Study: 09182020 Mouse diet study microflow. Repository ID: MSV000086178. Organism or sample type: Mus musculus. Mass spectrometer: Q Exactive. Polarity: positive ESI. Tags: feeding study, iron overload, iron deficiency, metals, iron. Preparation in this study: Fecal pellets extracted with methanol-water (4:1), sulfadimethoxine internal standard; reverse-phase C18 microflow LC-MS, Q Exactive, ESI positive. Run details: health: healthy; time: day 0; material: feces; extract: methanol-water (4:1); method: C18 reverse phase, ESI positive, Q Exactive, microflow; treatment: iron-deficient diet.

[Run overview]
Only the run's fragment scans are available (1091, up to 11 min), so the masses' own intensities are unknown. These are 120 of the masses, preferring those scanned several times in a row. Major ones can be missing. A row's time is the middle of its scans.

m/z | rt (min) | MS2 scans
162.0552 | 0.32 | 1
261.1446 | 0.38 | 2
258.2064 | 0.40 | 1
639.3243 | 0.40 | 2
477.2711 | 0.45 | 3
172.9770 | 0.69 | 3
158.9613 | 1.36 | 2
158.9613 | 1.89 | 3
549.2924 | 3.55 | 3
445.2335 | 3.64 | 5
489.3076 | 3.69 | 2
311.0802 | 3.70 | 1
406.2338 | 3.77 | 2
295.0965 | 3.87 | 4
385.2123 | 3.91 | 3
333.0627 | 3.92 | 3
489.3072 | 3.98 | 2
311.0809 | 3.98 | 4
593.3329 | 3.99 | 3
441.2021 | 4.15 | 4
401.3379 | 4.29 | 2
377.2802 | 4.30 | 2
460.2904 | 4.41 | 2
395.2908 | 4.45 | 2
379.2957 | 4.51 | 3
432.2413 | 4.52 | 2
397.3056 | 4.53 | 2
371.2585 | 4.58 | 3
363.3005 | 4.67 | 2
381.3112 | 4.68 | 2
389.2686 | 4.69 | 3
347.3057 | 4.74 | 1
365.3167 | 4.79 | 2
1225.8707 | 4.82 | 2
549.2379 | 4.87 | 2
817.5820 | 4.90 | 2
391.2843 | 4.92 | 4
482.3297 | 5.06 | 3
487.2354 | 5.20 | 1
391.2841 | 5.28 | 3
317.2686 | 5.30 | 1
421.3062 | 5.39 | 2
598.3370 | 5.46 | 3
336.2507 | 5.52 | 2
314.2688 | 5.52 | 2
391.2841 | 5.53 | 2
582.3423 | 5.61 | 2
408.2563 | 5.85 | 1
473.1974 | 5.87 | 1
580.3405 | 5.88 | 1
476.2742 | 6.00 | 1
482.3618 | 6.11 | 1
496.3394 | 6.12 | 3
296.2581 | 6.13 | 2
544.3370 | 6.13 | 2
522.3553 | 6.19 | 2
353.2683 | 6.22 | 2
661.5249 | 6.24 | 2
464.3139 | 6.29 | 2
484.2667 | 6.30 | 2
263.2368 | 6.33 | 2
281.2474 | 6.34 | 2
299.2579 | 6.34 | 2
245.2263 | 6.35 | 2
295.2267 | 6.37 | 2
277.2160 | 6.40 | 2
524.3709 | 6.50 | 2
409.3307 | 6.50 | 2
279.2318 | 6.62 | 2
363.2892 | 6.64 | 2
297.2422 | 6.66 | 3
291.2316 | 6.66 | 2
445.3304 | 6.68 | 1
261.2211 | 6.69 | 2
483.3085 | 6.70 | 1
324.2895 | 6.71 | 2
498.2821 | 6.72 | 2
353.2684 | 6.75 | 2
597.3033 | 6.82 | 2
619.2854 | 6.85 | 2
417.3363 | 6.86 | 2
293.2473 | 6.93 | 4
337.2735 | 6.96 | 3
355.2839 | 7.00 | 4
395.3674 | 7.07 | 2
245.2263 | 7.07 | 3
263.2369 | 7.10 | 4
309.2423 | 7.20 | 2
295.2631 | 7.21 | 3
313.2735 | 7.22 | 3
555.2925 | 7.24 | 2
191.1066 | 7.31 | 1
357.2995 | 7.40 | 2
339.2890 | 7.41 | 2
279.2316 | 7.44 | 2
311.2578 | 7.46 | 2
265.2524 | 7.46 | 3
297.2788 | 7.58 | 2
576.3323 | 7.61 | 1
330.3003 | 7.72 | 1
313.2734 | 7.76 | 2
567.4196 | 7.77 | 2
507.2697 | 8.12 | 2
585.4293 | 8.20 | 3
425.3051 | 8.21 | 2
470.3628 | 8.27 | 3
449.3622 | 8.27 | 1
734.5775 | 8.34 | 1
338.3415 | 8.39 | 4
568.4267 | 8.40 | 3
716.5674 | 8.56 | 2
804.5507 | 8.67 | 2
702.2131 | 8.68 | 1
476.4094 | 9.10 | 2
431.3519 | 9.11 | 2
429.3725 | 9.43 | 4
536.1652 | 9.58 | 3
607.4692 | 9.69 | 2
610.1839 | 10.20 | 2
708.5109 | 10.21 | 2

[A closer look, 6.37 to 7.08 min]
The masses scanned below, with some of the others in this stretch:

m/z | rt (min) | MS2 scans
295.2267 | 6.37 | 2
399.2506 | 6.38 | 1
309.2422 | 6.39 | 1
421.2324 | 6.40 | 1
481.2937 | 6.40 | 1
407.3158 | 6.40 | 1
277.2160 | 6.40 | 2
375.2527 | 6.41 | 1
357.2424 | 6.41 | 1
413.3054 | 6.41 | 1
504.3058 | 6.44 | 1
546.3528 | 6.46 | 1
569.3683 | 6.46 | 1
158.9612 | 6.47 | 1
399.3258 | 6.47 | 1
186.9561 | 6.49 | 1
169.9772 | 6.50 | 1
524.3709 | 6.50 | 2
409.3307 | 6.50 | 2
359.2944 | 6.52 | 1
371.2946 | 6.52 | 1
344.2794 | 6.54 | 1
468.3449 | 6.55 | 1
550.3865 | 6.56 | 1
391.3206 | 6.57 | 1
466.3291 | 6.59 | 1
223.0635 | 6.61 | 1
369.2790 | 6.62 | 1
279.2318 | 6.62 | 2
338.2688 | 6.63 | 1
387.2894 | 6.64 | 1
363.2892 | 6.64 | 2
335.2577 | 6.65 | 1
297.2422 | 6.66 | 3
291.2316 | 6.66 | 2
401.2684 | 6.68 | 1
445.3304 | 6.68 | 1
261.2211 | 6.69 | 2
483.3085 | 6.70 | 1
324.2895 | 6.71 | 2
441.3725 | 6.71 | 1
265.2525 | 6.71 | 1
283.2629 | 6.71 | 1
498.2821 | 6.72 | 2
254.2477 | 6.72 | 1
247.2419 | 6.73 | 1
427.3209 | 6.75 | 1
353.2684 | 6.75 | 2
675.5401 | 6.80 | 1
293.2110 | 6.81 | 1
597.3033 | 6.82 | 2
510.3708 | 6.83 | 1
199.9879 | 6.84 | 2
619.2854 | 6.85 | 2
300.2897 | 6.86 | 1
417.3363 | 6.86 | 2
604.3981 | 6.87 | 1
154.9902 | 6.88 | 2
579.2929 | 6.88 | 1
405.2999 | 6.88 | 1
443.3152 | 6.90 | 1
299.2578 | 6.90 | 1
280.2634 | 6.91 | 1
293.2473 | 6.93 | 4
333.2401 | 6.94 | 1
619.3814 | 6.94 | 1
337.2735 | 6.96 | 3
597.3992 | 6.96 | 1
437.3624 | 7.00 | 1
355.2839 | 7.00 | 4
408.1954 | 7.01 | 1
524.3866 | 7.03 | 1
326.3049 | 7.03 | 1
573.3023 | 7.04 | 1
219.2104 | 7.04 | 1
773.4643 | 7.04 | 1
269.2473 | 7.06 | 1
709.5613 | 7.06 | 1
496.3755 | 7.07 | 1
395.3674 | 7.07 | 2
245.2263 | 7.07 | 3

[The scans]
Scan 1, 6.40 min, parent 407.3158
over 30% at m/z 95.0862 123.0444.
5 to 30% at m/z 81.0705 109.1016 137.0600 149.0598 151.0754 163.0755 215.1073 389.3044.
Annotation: Composition C25H43O4+; not identified further. Confidence 1.00.
Peak formulas, by exact mass:
215.1073 = C14H15O2+
163.0755 = C10H11O2+
151.0754 = C9H11O2+
149.0598 = C9H9O2+
137.0600 = C8H9O2+
123.0444 = C7H7O2+
109.1016 = C8H13+
95.0862 = C7H11+
81.0705 = C6H9+

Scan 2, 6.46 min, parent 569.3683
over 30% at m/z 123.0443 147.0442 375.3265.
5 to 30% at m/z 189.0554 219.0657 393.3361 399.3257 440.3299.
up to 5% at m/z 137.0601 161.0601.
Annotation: Ion C31H53O9+, likely [M+H]+ of C31H52O9; structure open. Confidence 0.97.
Peak formulas, by exact mass:
399.3257 = C27H43O2+
393.3361 = C25H45O3+
375.3265 = C25H43O2+
219.0657 = C12H11O4+
189.0554 = C11H9O3+
161.0601 = C10H9O2+
147.0442 = C9H7O2+
137.0601 = C8H9O2+
123.0443 = C7H7O2+

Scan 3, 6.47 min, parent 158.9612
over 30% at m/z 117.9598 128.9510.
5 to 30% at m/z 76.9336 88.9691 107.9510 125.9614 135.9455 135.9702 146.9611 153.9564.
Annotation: Likely inorganic or metal-containing ion. Confidence 0.80.

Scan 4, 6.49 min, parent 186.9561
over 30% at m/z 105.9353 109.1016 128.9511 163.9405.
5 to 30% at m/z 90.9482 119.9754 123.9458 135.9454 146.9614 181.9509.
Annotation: Likely inorganic or metal-containing ion. Confidence 0.80.

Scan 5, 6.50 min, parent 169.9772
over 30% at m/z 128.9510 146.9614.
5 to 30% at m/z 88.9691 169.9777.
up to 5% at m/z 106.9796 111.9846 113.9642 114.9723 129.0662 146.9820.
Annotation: Likely inorganic or metal-containing ion. Confidence 0.80.

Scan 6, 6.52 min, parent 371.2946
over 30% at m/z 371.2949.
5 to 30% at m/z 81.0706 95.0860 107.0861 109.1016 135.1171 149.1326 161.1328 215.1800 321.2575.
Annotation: Likely Methyl Deoxycholate, COC(=O)CCC(C)C1CCC2C3CCC4CC(O)CCC4(C)C3CC(O)C12C or a close isomer (C25H42O4, [M+H-2H2O]+). Confidence 0.84. Likely class: Steroids and steroid derivatives.
Chance of each structure:
0.48 Methyl Deoxycholate, COC(=O)CCC(C)C1CCC2C3CCC4CC(O)CCC4(C)C3CC(O)C12C as [M+H-2H2O]+
0.06 COC(=O)CCC(C)C1CCC2C3C(O)CC4CC(O)CCC4(C)C3CCC12C as [M+H-2H2O]+
0.05 COC(=O)CCC(C)C1CCC2C3CCC4C=CCCC4(C)C3CC(O)C12C as [M+H-H2O]+
0.05 COC(=O)CCC(C)C1CCC2C3CCC4CC(O)CCC4(C)C3C(O)CC12C as [M+H-2H2O]+
0.03 CC(CCC(=O)O)C1(C)CCC2C3C(O)CC4CC(O)CCC4(C)C3CCC21C as [M+H-2H2O]+
0.33 something else
Peak formulas, by exact mass:
371.2949 = precursor
321.2575 = C24H33+
215.1800 = C16H23+
161.1328 = C12H17+
149.1326 = C11H17+
109.1016 = C8H13+
107.0861 = C8H11+
95.0860 = C7H11+
81.0706 = C6H9+

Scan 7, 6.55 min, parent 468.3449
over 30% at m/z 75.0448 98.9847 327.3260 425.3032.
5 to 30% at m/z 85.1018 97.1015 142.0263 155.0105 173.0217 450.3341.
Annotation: Tentatively the lipid LPE O-18:0 (C23H50NO6P, [M+H]+). Confidence 0.68.
Peak formulas, by exact mass:
450.3341 = C23H49NO5P+ loss of H2O
425.3032 = C21H46O6P+ loss of C2H5N
327.3260 = C21H43O2+
173.0217 = C3H10O6P+
155.0105 = C3H8O5P+
142.0263 = C2H9NO4P+
98.9847 = H4O4P+
97.1015 = C7H13+
85.1018 = C6H13+
75.0448 = C3H7O2+

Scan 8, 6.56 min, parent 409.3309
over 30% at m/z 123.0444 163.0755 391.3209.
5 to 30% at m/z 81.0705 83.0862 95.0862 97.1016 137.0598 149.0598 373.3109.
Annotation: Ion C25H45O4+, likely [M+H]+ of C25H44O4; structure open. Confidence 0.98. Likely class: Fatty Acyls.
Peak formulas, by exact mass:
391.3209 = C25H43O3+ loss of H2O
373.3109 = C25H41O2+ loss of 2 H2O
163.0755 = C10H11O2+
149.0598 = C9H9O2+
137.0598 = C8H9O2+
123.0444 = C7H7O2+
97.1016 = C7H13+
95.0862 = C7H11+
83.0862 = C6H11+
81.0705 = C6H9+

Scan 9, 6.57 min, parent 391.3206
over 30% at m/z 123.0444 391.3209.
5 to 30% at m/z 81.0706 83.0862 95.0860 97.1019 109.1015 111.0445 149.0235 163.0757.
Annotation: Comes out with scan 8, and the two masses fit one molecule, C25H44O4, as [M+H]+ there and [M+H-H2O]+ here. The ion is then C25H43O3+.
Peak formulas, by exact mass:
391.3209 = precursor
163.0757 = C10H11O2+
123.0444 = C7H7O2+
111.0445 = C6H7O2+
109.1015 = C8H13+
97.1019 = C7H13+
95.0860 = C7H11+
83.0862 = C6H11+
81.0706 = C6H9+

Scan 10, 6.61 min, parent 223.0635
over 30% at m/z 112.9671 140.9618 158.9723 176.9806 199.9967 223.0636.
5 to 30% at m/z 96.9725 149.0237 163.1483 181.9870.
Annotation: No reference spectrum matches. Formula: undetermined.

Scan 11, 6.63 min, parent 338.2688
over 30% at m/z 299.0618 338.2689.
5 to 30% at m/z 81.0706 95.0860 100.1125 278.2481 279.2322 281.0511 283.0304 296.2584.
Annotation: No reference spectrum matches. Formula: undetermined. Precursor loses C2H2O to 296.2584, C2H4O2 to 278.2481. Small ions: 100.1125 C6H14N+, 95.0860 C7H11+.

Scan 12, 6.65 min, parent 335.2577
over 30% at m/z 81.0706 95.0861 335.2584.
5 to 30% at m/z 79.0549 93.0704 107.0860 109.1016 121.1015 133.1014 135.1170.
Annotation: Composition C21H35O3+; not identified further. Confidence 1.00.
Peak formulas, by exact mass:
335.2584 = precursor
133.1014 = C10H13+
109.1016 = C8H13+
107.0860 = C8H11+
95.0861 = C7H11+
93.0704 = C7H9+
81.0706 = C6H9+
79.0549 = C6H7+

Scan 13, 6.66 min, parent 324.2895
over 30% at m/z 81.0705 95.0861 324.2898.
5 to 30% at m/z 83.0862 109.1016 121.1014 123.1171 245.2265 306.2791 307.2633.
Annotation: Ion C20H38NO2+, likely [M+H]+ of C20H37NO2; structure open. Confidence 0.97.
Peak formulas, by exact mass:
324.2898 = precursor
307.2633 = C20H35O2+ loss of NH3
306.2791 = C20H36NO+ loss of H2O
245.2265 = C18H29+
123.1171 = C9H15+
109.1016 = C8H13+
95.0861 = C7H11+
83.0862 = C6H11+
81.0705 = C6H9+

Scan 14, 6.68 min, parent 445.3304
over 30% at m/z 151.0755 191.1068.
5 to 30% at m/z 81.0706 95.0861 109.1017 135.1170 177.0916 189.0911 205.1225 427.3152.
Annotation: Ion C28H45O4+, likely [M+H]+ of C28H44O4; structure open. Confidence 0.90. Likely class: Prenol lipids.
Peak formulas, by exact mass:
205.1225 = C13H17O2+
191.1068 = C12H15O2+
189.0911 = C12H13O2+
177.0916 = C11H13O2+
151.0755 = C9H11O2+
109.1017 = C8H13+
95.0861 = C7H11+
81.0706 = C6H9+

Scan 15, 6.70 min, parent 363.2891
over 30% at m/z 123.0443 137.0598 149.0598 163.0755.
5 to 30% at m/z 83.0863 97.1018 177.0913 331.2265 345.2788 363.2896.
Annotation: Composition C23H39O3+; not identified further. Confidence 0.99.
Peak formulas, by exact mass:
363.2896 = precursor
345.2788 = C23H37O2+ loss of H2O
177.0913 = C11H13O2+
163.0755 = C10H11O2+
149.0598 = C9H9O2+
137.0598 = C8H9O2+
123.0443 = C7H7O2+
97.1018 = C7H13+
83.0863 = C6H11+

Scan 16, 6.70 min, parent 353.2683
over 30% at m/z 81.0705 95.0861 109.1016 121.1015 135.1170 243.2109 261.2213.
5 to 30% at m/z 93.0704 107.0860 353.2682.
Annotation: Tentatively the lipid MG 18:3 (C21H36O4, [M+H]+). Confidence 0.57.
Peak formulas, by exact mass:
353.2682 = precursor
261.2213 = C18H29O+ loss of C3H8O3
243.2109 = C18H27+
109.1016 = C8H13+
107.0860 = C8H11+
95.0861 = C7H11+
93.0704 = C7H9+
81.0705 = C6H9+

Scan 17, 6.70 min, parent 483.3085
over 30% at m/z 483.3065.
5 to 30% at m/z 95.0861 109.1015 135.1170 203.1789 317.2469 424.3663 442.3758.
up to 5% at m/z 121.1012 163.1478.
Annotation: Best ion formula, uncertain: C28H44NaO5+. Another ion of the same compound would help confirm this. Confidence 0.85.
Peak formulas, by exact mass:
483.3065 = precursor
203.1789 = C15H23+
163.1478 = C12H19+
109.1015 = C8H13+
95.0861 = C7H11+

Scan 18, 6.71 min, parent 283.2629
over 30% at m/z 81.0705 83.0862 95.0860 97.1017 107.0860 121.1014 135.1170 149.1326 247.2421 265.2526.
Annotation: Composition C18H35O2+; not identified further. Confidence 1.00.
Peak formulas, by exact mass:
265.2526 = C18H33O+ loss of H2O
247.2421 = C18H31+ loss of 2 H2O
149.1326 = C11H17+
107.0860 = C8H11+
97.1017 = C7H13+
95.0860 = C7H11+
83.0862 = C6H11+
81.0705 = C6H9+

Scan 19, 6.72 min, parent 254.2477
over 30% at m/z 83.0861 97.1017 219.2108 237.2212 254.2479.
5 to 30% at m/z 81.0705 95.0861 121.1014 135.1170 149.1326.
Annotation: Ion C16H32NO+, likely [M+H]+ of C16H31NO; structure open. Confidence 0.74.
Peak formulas, by exact mass:
254.2479 = precursor
237.2212 = C16H29O+ loss of NH3
219.2108 = C16H27+ loss of H2O + NH3
97.1017 = C7H13+
95.0861 = C7H11+
83.0861 = C6H11+
81.0705 = C6H9+

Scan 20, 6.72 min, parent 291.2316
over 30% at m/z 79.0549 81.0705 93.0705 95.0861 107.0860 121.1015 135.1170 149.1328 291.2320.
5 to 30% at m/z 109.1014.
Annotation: Composition C19H31O2+; not identified further. Confidence 1.00.
Peak formulas, by exact mass:
291.2320 = precursor
149.1328 = C11H17+
109.1014 = C8H13+
107.0860 = C8H11+
95.0861 = C7H11+
93.0705 = C7H9+
81.0705 = C6H9+
79.0549 = C6H7+

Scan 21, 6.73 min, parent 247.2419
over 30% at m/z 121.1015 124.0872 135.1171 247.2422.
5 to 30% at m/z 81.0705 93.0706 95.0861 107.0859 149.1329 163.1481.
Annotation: Composition C18H31+; not identified further. Confidence 1.00.
Peak formulas, by exact mass:
247.2422 = precursor
163.1481 = C12H19+ loss of C6H12
149.1329 = C11H17+ loss of C7H14
107.0859 = C8H11+
95.0861 = C7H11+
93.0706 = C7H9+
81.0705 = C6H9+

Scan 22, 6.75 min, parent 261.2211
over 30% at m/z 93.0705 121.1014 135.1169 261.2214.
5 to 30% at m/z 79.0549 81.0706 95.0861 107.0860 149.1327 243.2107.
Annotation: Composition C18H29O+; not identified further. Confidence 1.00.
Peak formulas, by exact mass:
261.2214 = precursor
243.2107 = C18H27+ loss of H2O
149.1327 = C11H17+
107.0860 = C8H11+
95.0861 = C7H11+
93.0705 = C7H9+
81.0706 = C6H9+
79.0549 = C6H7+

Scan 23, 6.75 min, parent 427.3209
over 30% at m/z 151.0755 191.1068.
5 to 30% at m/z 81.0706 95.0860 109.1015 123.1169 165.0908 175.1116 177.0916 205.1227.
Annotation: Comes out with scan 14, and together they fit one molecule, C28H44O4, as [M+H]+ there and [M+H-H2O]+ here. The ion is then C28H43O3+.
Peak formulas, by exact mass:
205.1227 = C13H17O2+
191.1068 = C12H15O2+
177.0916 = C11H13O2+
165.0908 = C10H13O2+
151.0755 = C9H11O2+
123.1169 = C9H15+
109.1015 = C8H13+
95.0860 = C7H11+
81.0706 = C6H9+

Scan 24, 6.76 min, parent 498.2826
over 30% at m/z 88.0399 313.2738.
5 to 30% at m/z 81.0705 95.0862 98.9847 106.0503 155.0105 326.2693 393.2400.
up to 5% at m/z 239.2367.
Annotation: Tentatively the lipid LPS 16:0 (C22H44NO9P, [M+H]+). Confidence 0.55.
Peak formulas, by exact mass:
393.2400 = C19H38O6P+
326.2693 = C19H36NO3+
313.2738 = C19H37O3+
239.2367 = C16H31O+
155.0105 = C3H8O5P+
106.0503 = C3H8NO3+
98.9847 = H4O4P+
95.0862 = C7H11+
88.0399 = C3H6NO2+
81.0705 = C6H9+

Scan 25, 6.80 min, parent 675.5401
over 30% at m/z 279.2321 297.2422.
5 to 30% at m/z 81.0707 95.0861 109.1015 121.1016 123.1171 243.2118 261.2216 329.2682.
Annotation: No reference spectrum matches. Formula: undetermined. Small ions: 123.1171 C9H15+, 109.1015 C8H13+, 95.0861 C7H11+.

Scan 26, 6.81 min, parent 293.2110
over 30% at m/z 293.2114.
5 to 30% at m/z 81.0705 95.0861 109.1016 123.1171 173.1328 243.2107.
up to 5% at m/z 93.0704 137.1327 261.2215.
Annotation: Composition C18H29O3+; not identified further. Confidence 0.98.
Peak formulas, by exact mass:
293.2114 = precursor
173.1328 = C13H17+
137.1327 = C10H17+
123.1171 = C9H15+
109.1016 = C8H13+
95.0861 = C7H11+
93.0704 = C7H9+
81.0705 = C6H9+

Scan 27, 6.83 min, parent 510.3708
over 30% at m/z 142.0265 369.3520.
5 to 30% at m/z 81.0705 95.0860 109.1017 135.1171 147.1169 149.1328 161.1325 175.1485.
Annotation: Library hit: CC(C)CCCC(C)C1CCC2C3CC=C4CC(OP(=O)(O)OCCN)CCC4(C)C3CCC12C; C29H52NO4P; [M+H]+.
Peak formulas, by exact mass:
369.3520 = C27H45+ (*C1CCC2(C)C(=CCC3C2CCC2(C)C(C(C)CCCC(C)C)CCC32)C1)
175.1485 = C13H19+
161.1325 = C12H17+
149.1328 = C11H17+
147.1169 = C11H15+
142.0265 = C2H9NO4P+
109.1017 = C8H13+
95.0860 = C7H11+
81.0705 = C6H9+

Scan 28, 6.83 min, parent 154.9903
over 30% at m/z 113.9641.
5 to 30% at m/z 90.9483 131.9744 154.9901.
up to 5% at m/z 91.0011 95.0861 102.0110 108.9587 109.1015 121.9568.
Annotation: Likely inorganic or metal-containing ion. Confidence 0.80.

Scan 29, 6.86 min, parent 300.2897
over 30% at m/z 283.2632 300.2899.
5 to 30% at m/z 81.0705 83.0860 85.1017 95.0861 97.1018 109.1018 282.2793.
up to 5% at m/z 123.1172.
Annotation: Likely Palmitoylethanolamide, CCCCCCCCCCCCCCCC(=O)NCCO or a close isomer (C18H37NO2, [M+H]+). Confidence 0.76.
Peak formulas, by exact mass:
300.2899 = precursor
283.2632 = C18H35O2+ loss of NH3
282.2793 = C18H36NO+ loss of H2O
123.1172 = C9H15+
109.1018 = C8H13+
97.1018 = C7H13+
95.0861 = C7H11+
85.1017 = C6H13+
83.0860 = C6H11+
81.0705 = C6H9+

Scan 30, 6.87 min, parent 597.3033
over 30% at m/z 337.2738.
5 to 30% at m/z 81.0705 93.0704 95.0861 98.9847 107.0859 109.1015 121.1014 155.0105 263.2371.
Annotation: Tentatively the lipid LPI 18:2 (C27H49O12P, [M+H]+). Confidence 0.64.
Peak formulas, by exact mass:
337.2738 = C21H37O3+
263.2371 = C18H31O+
155.0105 = C3H8O5P+
109.1015 = C8H13+
107.0859 = C8H11+
98.9847 = H4O4P+
95.0861 = C7H11+
93.0704 = C7H9+
81.0705 = C6H9+

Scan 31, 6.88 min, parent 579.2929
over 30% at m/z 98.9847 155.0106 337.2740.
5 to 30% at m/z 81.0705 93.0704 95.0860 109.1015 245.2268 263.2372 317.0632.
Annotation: Best ion formula, uncertain: C27H48O11P+. Confidence 0.81. Likely class: Glycerophospholipids.
Peak formulas, by exact mass:
337.2740 = C21H37O3+
317.0632 = C9H18O10P+
263.2372 = C18H31O+
245.2268 = C18H29+
155.0106 = C3H8O5P+
109.1015 = C8H13+
98.9847 = H4O4P+
95.0860 = C7H11+
93.0704 = C7H9+
81.0705 = C6H9+

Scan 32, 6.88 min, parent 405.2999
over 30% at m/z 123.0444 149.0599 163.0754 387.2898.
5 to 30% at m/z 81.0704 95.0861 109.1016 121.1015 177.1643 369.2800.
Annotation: Composition C25H41O4+; not identified further. Confidence 1.00. Likely class: Fatty Acyls.
Peak formulas, by exact mass:
387.2898 = C25H39O3+ loss of H2O
369.2800 = C25H37O2+ loss of 2 H2O
177.1643 = C13H21+
163.0754 = C10H11O2+
149.0599 = C9H9O2+
123.0444 = C7H7O2+
109.1016 = C8H13+
95.0861 = C7H11+
81.0704 = C6H9+

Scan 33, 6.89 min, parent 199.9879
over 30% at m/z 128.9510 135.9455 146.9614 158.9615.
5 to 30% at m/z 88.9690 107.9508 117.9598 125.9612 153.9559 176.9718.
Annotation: Likely inorganic or metal-containing ion. Confidence 0.80.

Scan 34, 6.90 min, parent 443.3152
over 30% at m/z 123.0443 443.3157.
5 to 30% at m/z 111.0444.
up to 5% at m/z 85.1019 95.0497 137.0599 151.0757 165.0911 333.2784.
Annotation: Composition C28H43O4+; not identified further. Confidence 0.99.
Peak formulas, by exact mass:
443.3157 = precursor
137.0599 = C8H9O2+
123.0443 = C7H7O2+
111.0444 = C6H7O2+

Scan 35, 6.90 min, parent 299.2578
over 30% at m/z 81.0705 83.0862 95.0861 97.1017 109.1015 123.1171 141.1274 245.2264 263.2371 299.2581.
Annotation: Composition C18H35O3+; not identified further. Confidence 1.00.
Peak formulas, by exact mass:
299.2581 = precursor
263.2371 = C18H31O+ loss of 2 H2O
245.2264 = C18H29+ loss of 3 H2O
141.1274 = C9H17O+
123.1171 = C9H15+
109.1015 = C8H13+
97.1017 = C7H13+
95.0861 = C7H11+
83.0862 = C6H11+
81.0705 = C6H9+

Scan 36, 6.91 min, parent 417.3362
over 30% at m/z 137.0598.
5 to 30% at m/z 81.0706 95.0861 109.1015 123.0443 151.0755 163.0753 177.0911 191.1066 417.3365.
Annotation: Composition C27H45O3+; not identified further. Confidence 0.95.
Peak formulas, by exact mass:
417.3365 = precursor
191.1066 = C12H15O2+
177.0911 = C11H13O2+
163.0753 = C10H11O2+
151.0755 = C9H11O2+
137.0598 = C8H9O2+
123.0443 = C7H7O2+
109.1015 = C8H13+
95.0861 = C7H11+
81.0706 = C6H9+

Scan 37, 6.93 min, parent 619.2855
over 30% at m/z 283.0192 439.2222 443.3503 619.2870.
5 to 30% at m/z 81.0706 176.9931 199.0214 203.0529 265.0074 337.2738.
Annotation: Appears at about the same time as scan 30, and the two masses fit one molecule, C27H49O12P, as [M+H]+ there and [M+Na]+ here. That would make the ion C27H49NaO12P+.
Peak formulas, by exact mass:
619.2870 = precursor
439.2222 = C21H37NaO6P+
337.2738 = C21H37O3+
283.0192 = C6H13NaO9P+
203.0529 = C6H12NaO6+
199.0214 = C6H8NaO6+
176.9931 = C3H7NaO5P+
81.0706 = C6H9+

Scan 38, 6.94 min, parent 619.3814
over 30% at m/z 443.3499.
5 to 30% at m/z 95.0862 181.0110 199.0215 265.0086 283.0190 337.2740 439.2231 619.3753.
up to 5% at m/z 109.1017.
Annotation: Ion C33H56NaO9+, likely [M+Na]+ of C33H56O9; structure open. Confidence 0.91.
Peak formulas, by exact mass:
443.3499 = C27H48NaO3+
337.2740 = C21H37O3+
199.0215 = C6H8NaO6+
181.0110 = C6H6NaO5+
109.1017 = C8H13+
95.0862 = C7H11+

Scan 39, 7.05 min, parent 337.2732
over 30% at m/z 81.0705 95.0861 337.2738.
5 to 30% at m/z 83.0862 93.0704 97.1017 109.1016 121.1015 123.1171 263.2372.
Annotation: Composition C21H37O3+; not identified further. Confidence 1.00.
Peak formulas, by exact mass:
337.2738 = precursor
263.2372 = C18H31O+ loss of C3H6O2
123.1171 = C9H15+
109.1016 = C8H13+
97.1017 = C7H13+
95.0861 = C7H11+
93.0704 = C7H9+
83.0862 = C6H11+
81.0705 = C6H9+

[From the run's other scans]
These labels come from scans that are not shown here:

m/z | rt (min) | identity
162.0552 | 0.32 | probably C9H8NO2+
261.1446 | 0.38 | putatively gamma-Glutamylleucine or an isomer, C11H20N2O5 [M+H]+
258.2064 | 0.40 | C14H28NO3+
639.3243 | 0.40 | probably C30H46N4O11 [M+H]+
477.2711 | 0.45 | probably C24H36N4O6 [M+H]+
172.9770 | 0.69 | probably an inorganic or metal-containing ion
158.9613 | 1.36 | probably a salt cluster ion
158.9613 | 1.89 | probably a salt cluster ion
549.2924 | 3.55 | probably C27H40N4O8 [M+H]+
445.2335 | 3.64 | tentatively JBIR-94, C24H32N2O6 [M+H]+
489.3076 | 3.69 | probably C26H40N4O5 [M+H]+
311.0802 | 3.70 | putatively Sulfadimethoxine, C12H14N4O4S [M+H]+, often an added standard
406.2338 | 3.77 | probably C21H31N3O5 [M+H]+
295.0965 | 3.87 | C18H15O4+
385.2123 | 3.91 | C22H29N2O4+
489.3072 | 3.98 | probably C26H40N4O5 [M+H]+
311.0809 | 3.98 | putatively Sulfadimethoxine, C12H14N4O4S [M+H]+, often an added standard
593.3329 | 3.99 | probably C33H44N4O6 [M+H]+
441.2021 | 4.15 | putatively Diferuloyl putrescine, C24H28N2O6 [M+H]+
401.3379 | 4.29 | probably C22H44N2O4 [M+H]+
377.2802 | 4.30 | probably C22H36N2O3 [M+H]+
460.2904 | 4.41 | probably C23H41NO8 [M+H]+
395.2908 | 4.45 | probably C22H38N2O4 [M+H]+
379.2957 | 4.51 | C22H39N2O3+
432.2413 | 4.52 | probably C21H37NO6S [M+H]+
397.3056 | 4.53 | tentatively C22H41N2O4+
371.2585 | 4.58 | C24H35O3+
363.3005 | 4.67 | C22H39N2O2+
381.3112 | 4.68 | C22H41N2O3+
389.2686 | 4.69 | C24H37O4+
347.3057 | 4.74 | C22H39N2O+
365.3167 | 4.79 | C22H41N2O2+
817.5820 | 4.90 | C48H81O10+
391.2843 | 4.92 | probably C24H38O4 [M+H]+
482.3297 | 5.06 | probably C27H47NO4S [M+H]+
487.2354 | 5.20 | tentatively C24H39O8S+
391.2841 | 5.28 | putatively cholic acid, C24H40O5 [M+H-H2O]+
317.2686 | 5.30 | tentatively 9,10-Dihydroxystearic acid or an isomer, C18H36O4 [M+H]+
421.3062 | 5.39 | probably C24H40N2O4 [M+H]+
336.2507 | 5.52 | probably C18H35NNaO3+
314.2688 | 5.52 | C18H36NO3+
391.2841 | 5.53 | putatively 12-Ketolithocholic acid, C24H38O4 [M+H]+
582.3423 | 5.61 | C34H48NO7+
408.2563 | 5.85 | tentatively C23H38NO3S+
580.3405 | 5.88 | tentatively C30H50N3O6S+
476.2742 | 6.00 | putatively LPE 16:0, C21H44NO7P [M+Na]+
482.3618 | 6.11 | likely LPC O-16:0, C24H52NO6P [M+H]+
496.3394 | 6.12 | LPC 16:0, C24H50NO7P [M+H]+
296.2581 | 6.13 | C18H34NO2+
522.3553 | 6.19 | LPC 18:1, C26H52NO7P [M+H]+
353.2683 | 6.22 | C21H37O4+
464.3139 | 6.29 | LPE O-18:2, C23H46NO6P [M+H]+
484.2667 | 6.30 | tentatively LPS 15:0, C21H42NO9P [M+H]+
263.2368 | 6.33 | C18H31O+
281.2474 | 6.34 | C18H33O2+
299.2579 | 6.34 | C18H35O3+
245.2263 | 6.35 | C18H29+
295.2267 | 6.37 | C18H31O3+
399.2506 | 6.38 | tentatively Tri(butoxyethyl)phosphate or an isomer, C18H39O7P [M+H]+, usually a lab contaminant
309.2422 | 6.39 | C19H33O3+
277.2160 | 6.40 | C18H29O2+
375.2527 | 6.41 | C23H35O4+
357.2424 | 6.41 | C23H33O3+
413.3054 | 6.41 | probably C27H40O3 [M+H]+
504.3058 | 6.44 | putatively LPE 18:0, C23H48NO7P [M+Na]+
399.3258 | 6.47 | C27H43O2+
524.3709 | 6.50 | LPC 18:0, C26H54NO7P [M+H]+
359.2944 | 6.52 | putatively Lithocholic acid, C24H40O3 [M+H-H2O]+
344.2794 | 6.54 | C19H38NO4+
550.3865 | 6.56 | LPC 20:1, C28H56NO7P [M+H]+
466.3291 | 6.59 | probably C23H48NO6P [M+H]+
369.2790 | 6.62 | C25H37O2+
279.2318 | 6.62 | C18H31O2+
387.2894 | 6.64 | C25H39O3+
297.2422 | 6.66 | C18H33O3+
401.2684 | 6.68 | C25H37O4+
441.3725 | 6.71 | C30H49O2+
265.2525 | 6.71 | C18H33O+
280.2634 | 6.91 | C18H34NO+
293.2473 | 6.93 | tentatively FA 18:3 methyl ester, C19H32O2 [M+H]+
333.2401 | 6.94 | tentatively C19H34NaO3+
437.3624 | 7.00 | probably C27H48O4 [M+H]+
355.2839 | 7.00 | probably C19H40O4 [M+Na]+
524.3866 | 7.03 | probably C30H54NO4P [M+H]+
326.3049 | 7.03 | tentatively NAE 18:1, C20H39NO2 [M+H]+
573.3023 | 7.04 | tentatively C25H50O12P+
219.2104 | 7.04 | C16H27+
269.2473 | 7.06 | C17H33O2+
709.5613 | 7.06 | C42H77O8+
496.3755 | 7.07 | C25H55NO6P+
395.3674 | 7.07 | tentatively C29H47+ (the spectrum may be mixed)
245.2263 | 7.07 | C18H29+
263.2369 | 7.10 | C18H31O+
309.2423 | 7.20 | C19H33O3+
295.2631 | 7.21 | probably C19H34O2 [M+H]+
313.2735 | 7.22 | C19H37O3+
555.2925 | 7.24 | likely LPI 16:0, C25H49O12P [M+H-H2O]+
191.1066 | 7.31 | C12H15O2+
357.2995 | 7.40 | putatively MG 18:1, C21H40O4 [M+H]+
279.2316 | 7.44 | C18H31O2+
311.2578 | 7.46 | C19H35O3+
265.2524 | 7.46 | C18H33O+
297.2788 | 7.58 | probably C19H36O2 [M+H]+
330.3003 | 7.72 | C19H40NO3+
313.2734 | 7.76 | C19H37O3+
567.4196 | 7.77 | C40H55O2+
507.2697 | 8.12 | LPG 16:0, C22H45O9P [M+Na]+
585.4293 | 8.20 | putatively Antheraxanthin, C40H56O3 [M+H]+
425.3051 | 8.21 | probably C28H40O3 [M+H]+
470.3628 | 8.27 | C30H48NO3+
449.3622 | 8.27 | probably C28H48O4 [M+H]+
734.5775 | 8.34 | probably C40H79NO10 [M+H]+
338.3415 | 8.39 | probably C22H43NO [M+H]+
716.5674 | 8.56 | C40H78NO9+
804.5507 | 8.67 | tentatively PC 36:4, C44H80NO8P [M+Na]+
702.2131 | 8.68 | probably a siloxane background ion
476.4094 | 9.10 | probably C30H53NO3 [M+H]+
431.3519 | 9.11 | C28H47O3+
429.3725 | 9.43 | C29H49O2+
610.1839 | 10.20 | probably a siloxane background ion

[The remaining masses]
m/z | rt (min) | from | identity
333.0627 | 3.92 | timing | probably [M+Na]+ of the molecule that gives 311.0809 (putatively Sulfadimethoxine), often an added standard
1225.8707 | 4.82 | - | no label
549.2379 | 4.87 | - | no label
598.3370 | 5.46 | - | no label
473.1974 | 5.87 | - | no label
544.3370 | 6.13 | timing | probably [M+Na]+ of the molecule that gives 522.3553 (LPC 18:1)
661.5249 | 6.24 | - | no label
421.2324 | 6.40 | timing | probably [M+Na]+ of the molecule that gives 399.2506 (tentatively Tri(butoxyethyl)phosphate or an isomer), usually a lab contaminant
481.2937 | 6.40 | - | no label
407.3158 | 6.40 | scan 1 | C25H43O4+
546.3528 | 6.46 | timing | probably [M+Na]+ of the molecule that gives 524.3709 (LPC 18:0)
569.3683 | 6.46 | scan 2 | probably C31H52O9 [M+H]+
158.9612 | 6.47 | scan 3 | probably an inorganic or metal-containing ion
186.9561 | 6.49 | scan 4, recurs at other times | probably an inorganic or metal-containing ion (perhaps background, or a peak's tail)
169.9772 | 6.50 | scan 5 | probably an inorganic or metal-containing ion
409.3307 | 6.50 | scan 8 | probably C25H44O4 [M+H]+
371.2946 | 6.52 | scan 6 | likely Methyl Deoxycholate or an isomer, C25H42O4 [M+H-2H2O]+
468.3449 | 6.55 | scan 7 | tentatively LPE O-18:0, C23H50NO6P [M+H]+
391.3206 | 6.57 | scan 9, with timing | probably [M+H-H2O]+ of the molecule that gives 409.3307 (C25H44O4)
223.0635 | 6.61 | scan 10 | no label
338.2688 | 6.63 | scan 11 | no label
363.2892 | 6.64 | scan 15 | C23H39O3+
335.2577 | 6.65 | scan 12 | C21H35O3+
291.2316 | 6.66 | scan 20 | C19H31O2+
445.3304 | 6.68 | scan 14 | probably C28H44O4 [M+H]+
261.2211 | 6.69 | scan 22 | C18H29O+
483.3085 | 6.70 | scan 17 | tentatively C28H44NaO5+
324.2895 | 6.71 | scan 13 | probably C20H37NO2 [M+H]+
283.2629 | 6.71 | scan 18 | C18H35O2+
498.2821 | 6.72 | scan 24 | tentatively LPS 16:0, C22H44NO9P [M+H]+
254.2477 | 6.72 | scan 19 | probably C16H31NO [M+H]+
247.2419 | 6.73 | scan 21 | C18H31+
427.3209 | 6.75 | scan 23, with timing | probably [M+H-H2O]+ of the molecule that gives 445.3304 (C28H44O4)
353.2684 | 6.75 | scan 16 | tentatively MG 18:3, C21H36O4 [M+H]+
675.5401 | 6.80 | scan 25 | no label
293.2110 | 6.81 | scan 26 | C18H29O3+
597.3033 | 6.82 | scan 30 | tentatively LPI 18:2, C27H49O12P [M+H]+
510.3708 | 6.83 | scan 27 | putatively CC(C)CCCC(C)C1CCC2C3CC=C4CC(OP(=O)(O)OCCN)CCC4(C)C3CCC12C, C29H52NO4P [M+H]+
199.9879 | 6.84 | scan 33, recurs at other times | probably an inorganic or metal-containing ion (perhaps background, or a peak's tail)
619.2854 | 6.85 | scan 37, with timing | probably [M+Na]+ of the molecule that gives 597.3033 (tentatively LPI 18:2)
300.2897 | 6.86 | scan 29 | likely Palmitoylethanolamide or an isomer, C18H37NO2 [M+H]+
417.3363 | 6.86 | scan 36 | C27H45O3+
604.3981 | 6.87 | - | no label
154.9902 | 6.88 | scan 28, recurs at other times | probably an inorganic or metal-containing ion (perhaps background, or a peak's tail)
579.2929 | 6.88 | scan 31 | tentatively C27H48O11P+
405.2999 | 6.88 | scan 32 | C25H41O4+
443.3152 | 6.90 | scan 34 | C28H43O4+
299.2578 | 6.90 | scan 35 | C18H35O3+
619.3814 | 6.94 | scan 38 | probably C33H56O9 [M+Na]+
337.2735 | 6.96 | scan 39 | C21H37O3+
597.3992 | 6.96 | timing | probably [M+H]+ of the molecule that gives 619.3814 (C33H56O9)
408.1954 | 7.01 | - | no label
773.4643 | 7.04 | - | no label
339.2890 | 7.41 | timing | probably [M+H-H2O]+ of the molecule that gives 357.2995 (putatively MG 18:1)
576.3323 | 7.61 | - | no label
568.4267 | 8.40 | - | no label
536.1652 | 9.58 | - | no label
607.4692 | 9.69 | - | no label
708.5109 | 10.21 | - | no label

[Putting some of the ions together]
- At 3.98 min, 2 masses probably come from one molecule, putatively Sulfadimethoxine (C12H14N4O4S), often an added standard: 311.0809 [M+H]+ and 333.0627 [M+Na]+.
- At 6.19 min, 2 masses probably come from one molecule, LPC 18:1 (C26H52NO7P): 522.3553 [M+H]+ and 544.3370 [M+Na]+.
- At 6.38 min, 2 masses probably come from one molecule, tentatively Tri(butoxyethyl)phosphate or an isomer (C18H39O7P), usually a lab contaminant: 399.2506 [M+H]+ and 421.2324 [M+Na]+.
- At 6.50 min, 2 masses probably come from one molecule, LPC 18:0 (C26H54NO7P): 524.3709 [M+H]+ and 546.3528 [M+Na]+.
- At 6.50 min, 2 masses probably come from one molecule, C25H44O4: 409.3307 [M+H]+ and 391.3206 [M+H-H2O]+.
- At 6.68 min, 2 masses probably come from one molecule, C28H44O4: 445.3304 [M+H]+ and 427.3209 [M+H-H2O]+.
- At 6.82 min, 2 masses probably come from one molecule, tentatively LPI 18:2 (C27H49O12P): 597.3033 [M+H]+ and 619.2854 [M+Na]+.
- At 6.94 min, 2 masses probably come from one molecule, C33H56O9: 619.3814 [M+Na]+ and 597.3992 [M+H]+.
- At 7.40 min, 2 masses probably come from one molecule, putatively MG 18:1 (C21H40O4): 357.2995 [M+H]+ and 339.2890 [M+H-H2O]+.